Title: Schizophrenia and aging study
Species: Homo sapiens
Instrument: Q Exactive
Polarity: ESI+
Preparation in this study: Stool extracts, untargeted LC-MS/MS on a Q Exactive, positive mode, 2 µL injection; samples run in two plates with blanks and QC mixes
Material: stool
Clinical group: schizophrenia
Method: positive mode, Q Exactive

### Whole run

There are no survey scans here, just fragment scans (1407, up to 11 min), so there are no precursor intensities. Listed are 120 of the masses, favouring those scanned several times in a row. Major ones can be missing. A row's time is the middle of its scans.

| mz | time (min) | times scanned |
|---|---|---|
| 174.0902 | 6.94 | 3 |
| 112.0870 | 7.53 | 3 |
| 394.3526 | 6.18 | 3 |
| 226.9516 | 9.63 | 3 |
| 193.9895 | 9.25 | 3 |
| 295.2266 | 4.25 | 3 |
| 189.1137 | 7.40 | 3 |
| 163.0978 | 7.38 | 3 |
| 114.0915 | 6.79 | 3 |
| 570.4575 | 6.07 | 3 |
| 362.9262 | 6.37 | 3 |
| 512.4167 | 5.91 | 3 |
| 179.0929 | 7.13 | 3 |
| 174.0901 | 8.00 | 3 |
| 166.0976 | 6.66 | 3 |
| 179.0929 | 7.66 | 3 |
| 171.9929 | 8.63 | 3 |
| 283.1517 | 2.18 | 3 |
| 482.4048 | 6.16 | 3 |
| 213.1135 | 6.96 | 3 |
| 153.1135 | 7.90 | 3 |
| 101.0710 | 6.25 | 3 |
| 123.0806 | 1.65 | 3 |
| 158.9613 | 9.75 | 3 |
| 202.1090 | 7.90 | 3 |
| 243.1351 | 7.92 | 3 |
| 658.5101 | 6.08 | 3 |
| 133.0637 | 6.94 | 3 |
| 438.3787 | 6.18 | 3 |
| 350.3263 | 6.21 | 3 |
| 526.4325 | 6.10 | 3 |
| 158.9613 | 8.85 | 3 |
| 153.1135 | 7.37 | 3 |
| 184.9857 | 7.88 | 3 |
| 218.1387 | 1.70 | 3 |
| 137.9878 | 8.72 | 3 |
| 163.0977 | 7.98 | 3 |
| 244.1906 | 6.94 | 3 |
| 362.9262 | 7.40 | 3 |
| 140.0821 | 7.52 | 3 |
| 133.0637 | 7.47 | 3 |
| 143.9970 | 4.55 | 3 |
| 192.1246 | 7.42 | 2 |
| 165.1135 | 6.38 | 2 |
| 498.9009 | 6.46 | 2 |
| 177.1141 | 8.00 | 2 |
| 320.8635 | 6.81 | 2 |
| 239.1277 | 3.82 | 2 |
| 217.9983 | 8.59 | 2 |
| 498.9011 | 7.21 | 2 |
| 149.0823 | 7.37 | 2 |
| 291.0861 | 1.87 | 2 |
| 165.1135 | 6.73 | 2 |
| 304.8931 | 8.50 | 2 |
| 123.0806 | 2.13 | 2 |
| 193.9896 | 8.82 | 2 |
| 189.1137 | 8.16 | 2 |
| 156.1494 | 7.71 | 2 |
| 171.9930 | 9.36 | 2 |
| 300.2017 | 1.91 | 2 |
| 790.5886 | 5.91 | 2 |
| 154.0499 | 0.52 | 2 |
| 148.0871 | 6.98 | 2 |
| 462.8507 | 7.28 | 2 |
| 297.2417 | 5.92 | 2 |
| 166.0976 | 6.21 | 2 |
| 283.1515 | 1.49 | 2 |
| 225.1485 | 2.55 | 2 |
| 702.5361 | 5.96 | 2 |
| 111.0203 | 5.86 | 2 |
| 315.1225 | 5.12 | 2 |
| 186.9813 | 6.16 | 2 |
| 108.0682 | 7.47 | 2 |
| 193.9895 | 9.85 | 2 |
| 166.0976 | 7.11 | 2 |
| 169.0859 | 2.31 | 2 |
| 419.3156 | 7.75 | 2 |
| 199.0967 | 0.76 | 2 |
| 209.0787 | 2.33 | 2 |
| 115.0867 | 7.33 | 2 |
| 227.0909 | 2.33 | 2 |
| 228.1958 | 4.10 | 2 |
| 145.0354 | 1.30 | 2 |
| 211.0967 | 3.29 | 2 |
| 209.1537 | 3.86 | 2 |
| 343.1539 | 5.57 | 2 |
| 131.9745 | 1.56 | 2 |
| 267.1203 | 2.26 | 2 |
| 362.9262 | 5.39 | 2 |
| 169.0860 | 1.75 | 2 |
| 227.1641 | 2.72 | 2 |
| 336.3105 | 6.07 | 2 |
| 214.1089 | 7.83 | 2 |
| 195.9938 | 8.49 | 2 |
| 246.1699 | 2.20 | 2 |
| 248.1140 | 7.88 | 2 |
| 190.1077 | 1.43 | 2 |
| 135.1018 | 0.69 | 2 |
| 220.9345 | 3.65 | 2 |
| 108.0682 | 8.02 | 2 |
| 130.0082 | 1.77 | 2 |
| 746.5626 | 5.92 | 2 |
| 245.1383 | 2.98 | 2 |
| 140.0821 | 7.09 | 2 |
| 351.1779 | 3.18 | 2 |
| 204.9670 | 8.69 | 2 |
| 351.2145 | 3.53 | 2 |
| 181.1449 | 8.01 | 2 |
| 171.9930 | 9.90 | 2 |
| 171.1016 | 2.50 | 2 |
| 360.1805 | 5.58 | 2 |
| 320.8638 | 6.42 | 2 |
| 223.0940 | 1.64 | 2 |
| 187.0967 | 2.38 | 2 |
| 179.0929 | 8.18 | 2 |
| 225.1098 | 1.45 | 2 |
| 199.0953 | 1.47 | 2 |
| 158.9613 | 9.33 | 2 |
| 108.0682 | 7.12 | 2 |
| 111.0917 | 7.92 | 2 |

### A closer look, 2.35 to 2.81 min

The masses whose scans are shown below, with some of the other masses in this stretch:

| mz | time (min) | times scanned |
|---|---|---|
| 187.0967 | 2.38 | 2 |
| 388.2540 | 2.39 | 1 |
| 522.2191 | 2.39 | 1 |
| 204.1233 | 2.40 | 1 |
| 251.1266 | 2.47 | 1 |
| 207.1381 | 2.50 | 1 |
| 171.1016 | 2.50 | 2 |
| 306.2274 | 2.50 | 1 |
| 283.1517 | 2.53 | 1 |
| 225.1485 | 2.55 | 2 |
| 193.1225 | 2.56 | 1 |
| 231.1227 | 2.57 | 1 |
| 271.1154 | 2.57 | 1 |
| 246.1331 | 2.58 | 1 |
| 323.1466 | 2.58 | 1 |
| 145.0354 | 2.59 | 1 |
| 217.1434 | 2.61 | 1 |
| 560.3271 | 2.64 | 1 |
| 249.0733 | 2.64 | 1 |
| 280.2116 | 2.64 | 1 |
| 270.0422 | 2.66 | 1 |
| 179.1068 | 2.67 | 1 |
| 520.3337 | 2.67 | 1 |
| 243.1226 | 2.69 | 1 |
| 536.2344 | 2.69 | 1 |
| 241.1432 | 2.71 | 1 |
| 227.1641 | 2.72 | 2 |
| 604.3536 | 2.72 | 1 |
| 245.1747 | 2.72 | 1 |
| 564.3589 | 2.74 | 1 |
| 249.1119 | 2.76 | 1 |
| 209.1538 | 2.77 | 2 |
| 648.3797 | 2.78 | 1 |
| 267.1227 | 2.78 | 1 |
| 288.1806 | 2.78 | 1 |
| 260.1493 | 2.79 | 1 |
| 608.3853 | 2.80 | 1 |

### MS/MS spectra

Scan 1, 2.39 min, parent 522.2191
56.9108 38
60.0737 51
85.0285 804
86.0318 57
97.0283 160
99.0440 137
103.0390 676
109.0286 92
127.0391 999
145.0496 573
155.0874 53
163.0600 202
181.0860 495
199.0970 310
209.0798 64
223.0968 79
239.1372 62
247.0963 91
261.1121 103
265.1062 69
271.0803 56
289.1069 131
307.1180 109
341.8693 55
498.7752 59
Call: Assigned ions: 127.0391 C6H7O3+, 85.0285 C4H5O2+. C22H36NO13+; most likely C22H32O13 as [M+NH4]+. No structure assigned.

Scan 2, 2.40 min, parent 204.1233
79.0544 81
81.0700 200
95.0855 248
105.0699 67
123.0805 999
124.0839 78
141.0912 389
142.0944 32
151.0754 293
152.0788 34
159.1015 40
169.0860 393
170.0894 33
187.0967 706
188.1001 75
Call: Peaks explained: 187.0967 C9H15O4+, 123.0805 C8H11O+. C9H18NO4+; most likely C9H14O4 as [M+NH4]+. No structure assigned.

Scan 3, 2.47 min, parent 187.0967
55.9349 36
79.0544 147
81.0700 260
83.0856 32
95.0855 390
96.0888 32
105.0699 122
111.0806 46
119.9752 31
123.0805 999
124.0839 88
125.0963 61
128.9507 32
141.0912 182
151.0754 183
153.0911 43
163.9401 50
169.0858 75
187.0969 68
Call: Comes out with scan 2, and together they fit one molecule, C9H14O4, as [M+NH4]+ there and [M+H]+ here. That would make the ion C9H15O4+.

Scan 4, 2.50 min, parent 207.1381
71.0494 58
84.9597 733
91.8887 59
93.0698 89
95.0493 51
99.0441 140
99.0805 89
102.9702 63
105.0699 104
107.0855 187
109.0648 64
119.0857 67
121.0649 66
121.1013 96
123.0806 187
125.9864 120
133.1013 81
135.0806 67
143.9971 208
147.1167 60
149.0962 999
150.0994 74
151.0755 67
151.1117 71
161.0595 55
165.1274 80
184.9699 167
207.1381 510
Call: Fragments: 149.0962 C10H13O+, 123.0806 C8H11O+, 107.0855 C8H11+, 99.0441 C5H7O2+. Ion formula C13H19O2+; adduct and structure open.

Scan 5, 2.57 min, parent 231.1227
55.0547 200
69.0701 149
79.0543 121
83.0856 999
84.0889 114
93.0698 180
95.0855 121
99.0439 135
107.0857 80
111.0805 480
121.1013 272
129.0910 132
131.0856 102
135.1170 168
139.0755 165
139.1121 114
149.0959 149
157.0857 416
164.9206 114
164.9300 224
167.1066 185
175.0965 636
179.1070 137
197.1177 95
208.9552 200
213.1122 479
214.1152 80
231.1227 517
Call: C11H19O5+; most likely C11H18O5 as [M+H]+. No structure assigned.
Candidates for C11H18O5 [M+H]+, with the chance of each: 8-(oxiran-2-ylmethoxy)-8-oxooctanoic acid, O=C(O)CCCCCCC(=O)OCC1CO1: 28% | not listed: 72%

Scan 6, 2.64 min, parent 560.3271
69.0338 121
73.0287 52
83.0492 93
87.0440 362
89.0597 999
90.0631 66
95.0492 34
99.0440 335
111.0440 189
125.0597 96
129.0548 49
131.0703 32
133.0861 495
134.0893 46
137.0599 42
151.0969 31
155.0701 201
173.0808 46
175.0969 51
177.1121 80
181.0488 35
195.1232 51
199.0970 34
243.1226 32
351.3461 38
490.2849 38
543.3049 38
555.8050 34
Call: Fragment formulas: 133.0861 C6H13O3+, 89.0597 C4H9O2+, 87.0440 C4H7O2+. C24H50NO13+; most likely C24H46O13 as [M+NH4]+. No structure assigned.

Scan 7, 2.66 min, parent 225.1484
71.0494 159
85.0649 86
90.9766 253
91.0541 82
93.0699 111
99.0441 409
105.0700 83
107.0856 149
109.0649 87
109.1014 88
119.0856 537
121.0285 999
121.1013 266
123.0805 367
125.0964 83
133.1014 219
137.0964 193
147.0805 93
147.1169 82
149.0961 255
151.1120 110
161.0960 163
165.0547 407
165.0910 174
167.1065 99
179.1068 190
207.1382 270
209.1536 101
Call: Assigned ions: 207.1382 C13H19O2+, 123.0805 C8H11O+, 121.1013 C9H13+, 121.0285 C7H5O2+, 119.0856 C9H11+, 99.0441 C5H7O2+. Ion formula C13H21O3+; adduct and structure open.

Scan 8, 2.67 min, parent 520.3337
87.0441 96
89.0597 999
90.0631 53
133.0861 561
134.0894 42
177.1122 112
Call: Fragments: 177.1122 C8H17O4+, 133.0861 C6H13O3+, 89.0597 C4H9O2+, 87.0441 C4H7O2+. [M+NH4]+ of undecaethylene glycol (C22H46O12); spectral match. OCCOCCOCCOCCOCCOCCOCCOCCOCCOCCOCCO No standard was run, so an isomer is possible.

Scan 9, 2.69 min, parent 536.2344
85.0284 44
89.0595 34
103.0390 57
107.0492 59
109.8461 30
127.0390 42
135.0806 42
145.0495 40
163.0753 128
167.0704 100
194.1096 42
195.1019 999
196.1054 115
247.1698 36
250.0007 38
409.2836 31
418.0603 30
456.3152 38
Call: Peaks explained: 195.1019 C11H15O3+, 167.0704 C9H11O3+, 163.0753 C10H11O2+, 107.0492 C7H7O+, 103.0390 C4H7O3+, 85.0284 C4H5O2+. C23H38NO13+; most likely C23H34O13 as [M+NH4]+. No structure assigned.

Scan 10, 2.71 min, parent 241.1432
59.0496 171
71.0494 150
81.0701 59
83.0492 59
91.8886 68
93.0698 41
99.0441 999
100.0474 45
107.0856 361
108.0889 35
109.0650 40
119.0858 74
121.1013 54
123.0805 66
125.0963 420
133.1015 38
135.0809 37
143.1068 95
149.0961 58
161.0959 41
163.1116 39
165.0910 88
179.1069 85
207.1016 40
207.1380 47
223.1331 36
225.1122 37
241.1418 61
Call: Fragments: 125.0963 C8H13O+, 107.0856 C8H11+, 99.0441 C5H7O2+, 59.0496 C3H7O+. C13H21O4+; most likely C13H20O4 as [M+H]+. No structure assigned.
Candidates for C13H20O4 [M+H]+, with the chance of each: 6,6-dimethylundecane-2,5,7,10-tetrone, CC(=O)CCC(=O)C(C)(C)C(=O)CCC(C)=O (in silico): 13% | tridecane-2,5,9,12-tetrone, CC(=O)CCC(=O)CCCC(=O)CCC(C)=O: 8% | CC12CCC3(OO1)C(C)(C)CCC(=O)C3(C)O2: 3% | not listed: 76%

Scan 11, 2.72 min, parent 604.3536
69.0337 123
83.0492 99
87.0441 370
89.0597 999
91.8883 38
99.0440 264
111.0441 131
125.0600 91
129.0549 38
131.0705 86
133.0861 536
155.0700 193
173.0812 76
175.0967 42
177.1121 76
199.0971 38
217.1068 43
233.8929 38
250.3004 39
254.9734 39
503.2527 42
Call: Assigned ions: 133.0861 C6H13O3+, 99.0440 C5H7O2+, 89.0597 C4H9O2+, 87.0441 C4H7O2+. C26H54NO14+; most likely C26H50O14 as [M+NH4]+. No structure assigned.

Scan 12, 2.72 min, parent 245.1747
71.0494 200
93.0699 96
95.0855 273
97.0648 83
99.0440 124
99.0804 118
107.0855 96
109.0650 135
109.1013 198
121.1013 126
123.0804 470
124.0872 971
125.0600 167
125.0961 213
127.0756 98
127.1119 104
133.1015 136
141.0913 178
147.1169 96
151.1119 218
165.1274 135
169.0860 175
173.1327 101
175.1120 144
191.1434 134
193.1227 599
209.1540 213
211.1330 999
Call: Assigned product ions: 211.1330 C12H19O3+, 193.1227 C12H17O2+. C13H25O4+; most likely C13H24O4 as [M+H]+. No structure assigned.

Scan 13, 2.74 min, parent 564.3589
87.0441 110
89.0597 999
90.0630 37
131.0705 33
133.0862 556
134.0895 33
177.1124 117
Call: Peaks explained: 133.0862 C6H13O3+, 89.0597 C4H9O2+. Level 3: C24H50O13 | [M+NH4]+ | dodecaethylene glycol or isomer | OCCOCCOCCOCCOCCOCCOCCOCCOCCOCCOCCOCCO

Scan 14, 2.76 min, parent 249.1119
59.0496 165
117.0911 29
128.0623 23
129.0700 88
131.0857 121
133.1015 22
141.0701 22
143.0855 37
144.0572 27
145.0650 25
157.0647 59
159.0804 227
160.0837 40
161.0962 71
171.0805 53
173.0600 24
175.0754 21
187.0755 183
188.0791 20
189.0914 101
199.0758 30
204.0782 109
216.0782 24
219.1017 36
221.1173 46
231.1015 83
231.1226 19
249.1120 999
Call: Fragment formulas: 187.0755 C12H11O2+, 159.0804 C11H11O+, 131.0857 C10H11+, 59.0496 C3H7O+. Ion formula C14H17O4+; adduct and structure open.

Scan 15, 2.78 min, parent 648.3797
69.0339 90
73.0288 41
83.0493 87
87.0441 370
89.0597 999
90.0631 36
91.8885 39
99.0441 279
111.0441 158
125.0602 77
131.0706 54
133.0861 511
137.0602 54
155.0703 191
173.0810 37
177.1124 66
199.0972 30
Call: Fragment formulas: 133.0861 C6H13O3+, 99.0441 C5H7O2+, 89.0597 C4H9O2+, 87.0441 C4H7O2+. C28H58NO15+; most likely C28H54O15 as [M+NH4]+. No structure assigned.
Candidates for C28H54O15 [M+NH4]+, with the chance of each: OCCOCCOCCOCCOCCOCCOC1COC2C(OCCOCCOCCOCCOCCO)COC12 (in silico): 14% | not listed: 86%

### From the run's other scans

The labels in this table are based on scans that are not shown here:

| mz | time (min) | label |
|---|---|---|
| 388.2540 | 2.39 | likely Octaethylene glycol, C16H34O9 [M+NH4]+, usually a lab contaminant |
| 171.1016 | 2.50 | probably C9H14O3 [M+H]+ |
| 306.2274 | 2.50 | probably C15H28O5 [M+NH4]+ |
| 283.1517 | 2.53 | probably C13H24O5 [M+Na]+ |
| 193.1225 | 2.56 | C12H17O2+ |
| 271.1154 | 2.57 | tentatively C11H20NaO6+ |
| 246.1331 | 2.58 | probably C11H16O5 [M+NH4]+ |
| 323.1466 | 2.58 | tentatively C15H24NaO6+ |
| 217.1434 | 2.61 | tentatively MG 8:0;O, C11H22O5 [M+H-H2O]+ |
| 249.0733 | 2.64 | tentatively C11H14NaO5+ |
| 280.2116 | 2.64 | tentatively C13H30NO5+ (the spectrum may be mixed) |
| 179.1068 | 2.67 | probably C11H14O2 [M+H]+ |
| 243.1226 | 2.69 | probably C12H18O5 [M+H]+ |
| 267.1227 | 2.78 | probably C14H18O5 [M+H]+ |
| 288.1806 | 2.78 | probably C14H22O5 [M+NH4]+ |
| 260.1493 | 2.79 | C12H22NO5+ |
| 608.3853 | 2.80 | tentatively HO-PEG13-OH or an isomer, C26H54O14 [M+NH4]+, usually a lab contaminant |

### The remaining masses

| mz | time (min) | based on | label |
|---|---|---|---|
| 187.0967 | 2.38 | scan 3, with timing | probably [M+H]+ of the molecule that gives 204.1233 (C9H14O4) |
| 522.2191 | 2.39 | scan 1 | probably C22H32O13 [M+NH4]+ |
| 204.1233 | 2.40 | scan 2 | probably C9H14O4 [M+NH4]+ |
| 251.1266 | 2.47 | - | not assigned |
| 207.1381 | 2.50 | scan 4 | C13H19O2+ |
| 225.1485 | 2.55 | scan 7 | C13H21O3+ |
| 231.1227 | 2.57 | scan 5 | probably C11H18O5 [M+H]+ |
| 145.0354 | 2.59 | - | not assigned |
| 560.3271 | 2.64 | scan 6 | probably C24H46O13 [M+NH4]+ |
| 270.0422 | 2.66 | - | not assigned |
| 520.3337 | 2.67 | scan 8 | putatively undecaethylene glycol, C22H46O12 [M+NH4]+, usually a lab contaminant |
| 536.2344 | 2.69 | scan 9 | probably C23H34O13 [M+NH4]+ |
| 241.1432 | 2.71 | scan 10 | probably C13H20O4 [M+H]+ |
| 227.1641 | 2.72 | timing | probably [M+H-H2O]+ of the molecule that gives 245.1747 (C13H24O4) |
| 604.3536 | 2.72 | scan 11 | probably C26H50O14 [M+NH4]+ |
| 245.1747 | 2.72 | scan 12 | probably C13H24O4 [M+H]+ |
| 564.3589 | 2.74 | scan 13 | tentatively dodecaethylene glycol or an isomer, C24H50O13 [M+NH4]+, usually a lab contaminant |
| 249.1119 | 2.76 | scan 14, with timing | probably [M+H-H2O]+ of the molecule that gives 267.1227 (C14H18O5) |
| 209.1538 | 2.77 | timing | probably [M+H-2H2O]+ of the molecule that gives 245.1747 (C13H24O4) |
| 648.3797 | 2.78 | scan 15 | probably C28H54O15 [M+NH4]+ |

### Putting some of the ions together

- At 2.40 min, 2 masses probably come from one molecule, C9H14O4: 204.1233 [M+NH4]+ and 187.0967 [M+H]+.
- At 2.72 min, 3 masses probably come from one molecule, C13H24O4: 245.1747 [M+H]+, 227.1641 [M+H-H2O]+ and 209.1538 [M+H-2H2O]+.
- At 2.78 min, 2 masses probably come from one molecule, C14H18O5: 267.1227 [M+H]+ and 249.1119 [M+H-H2O]+.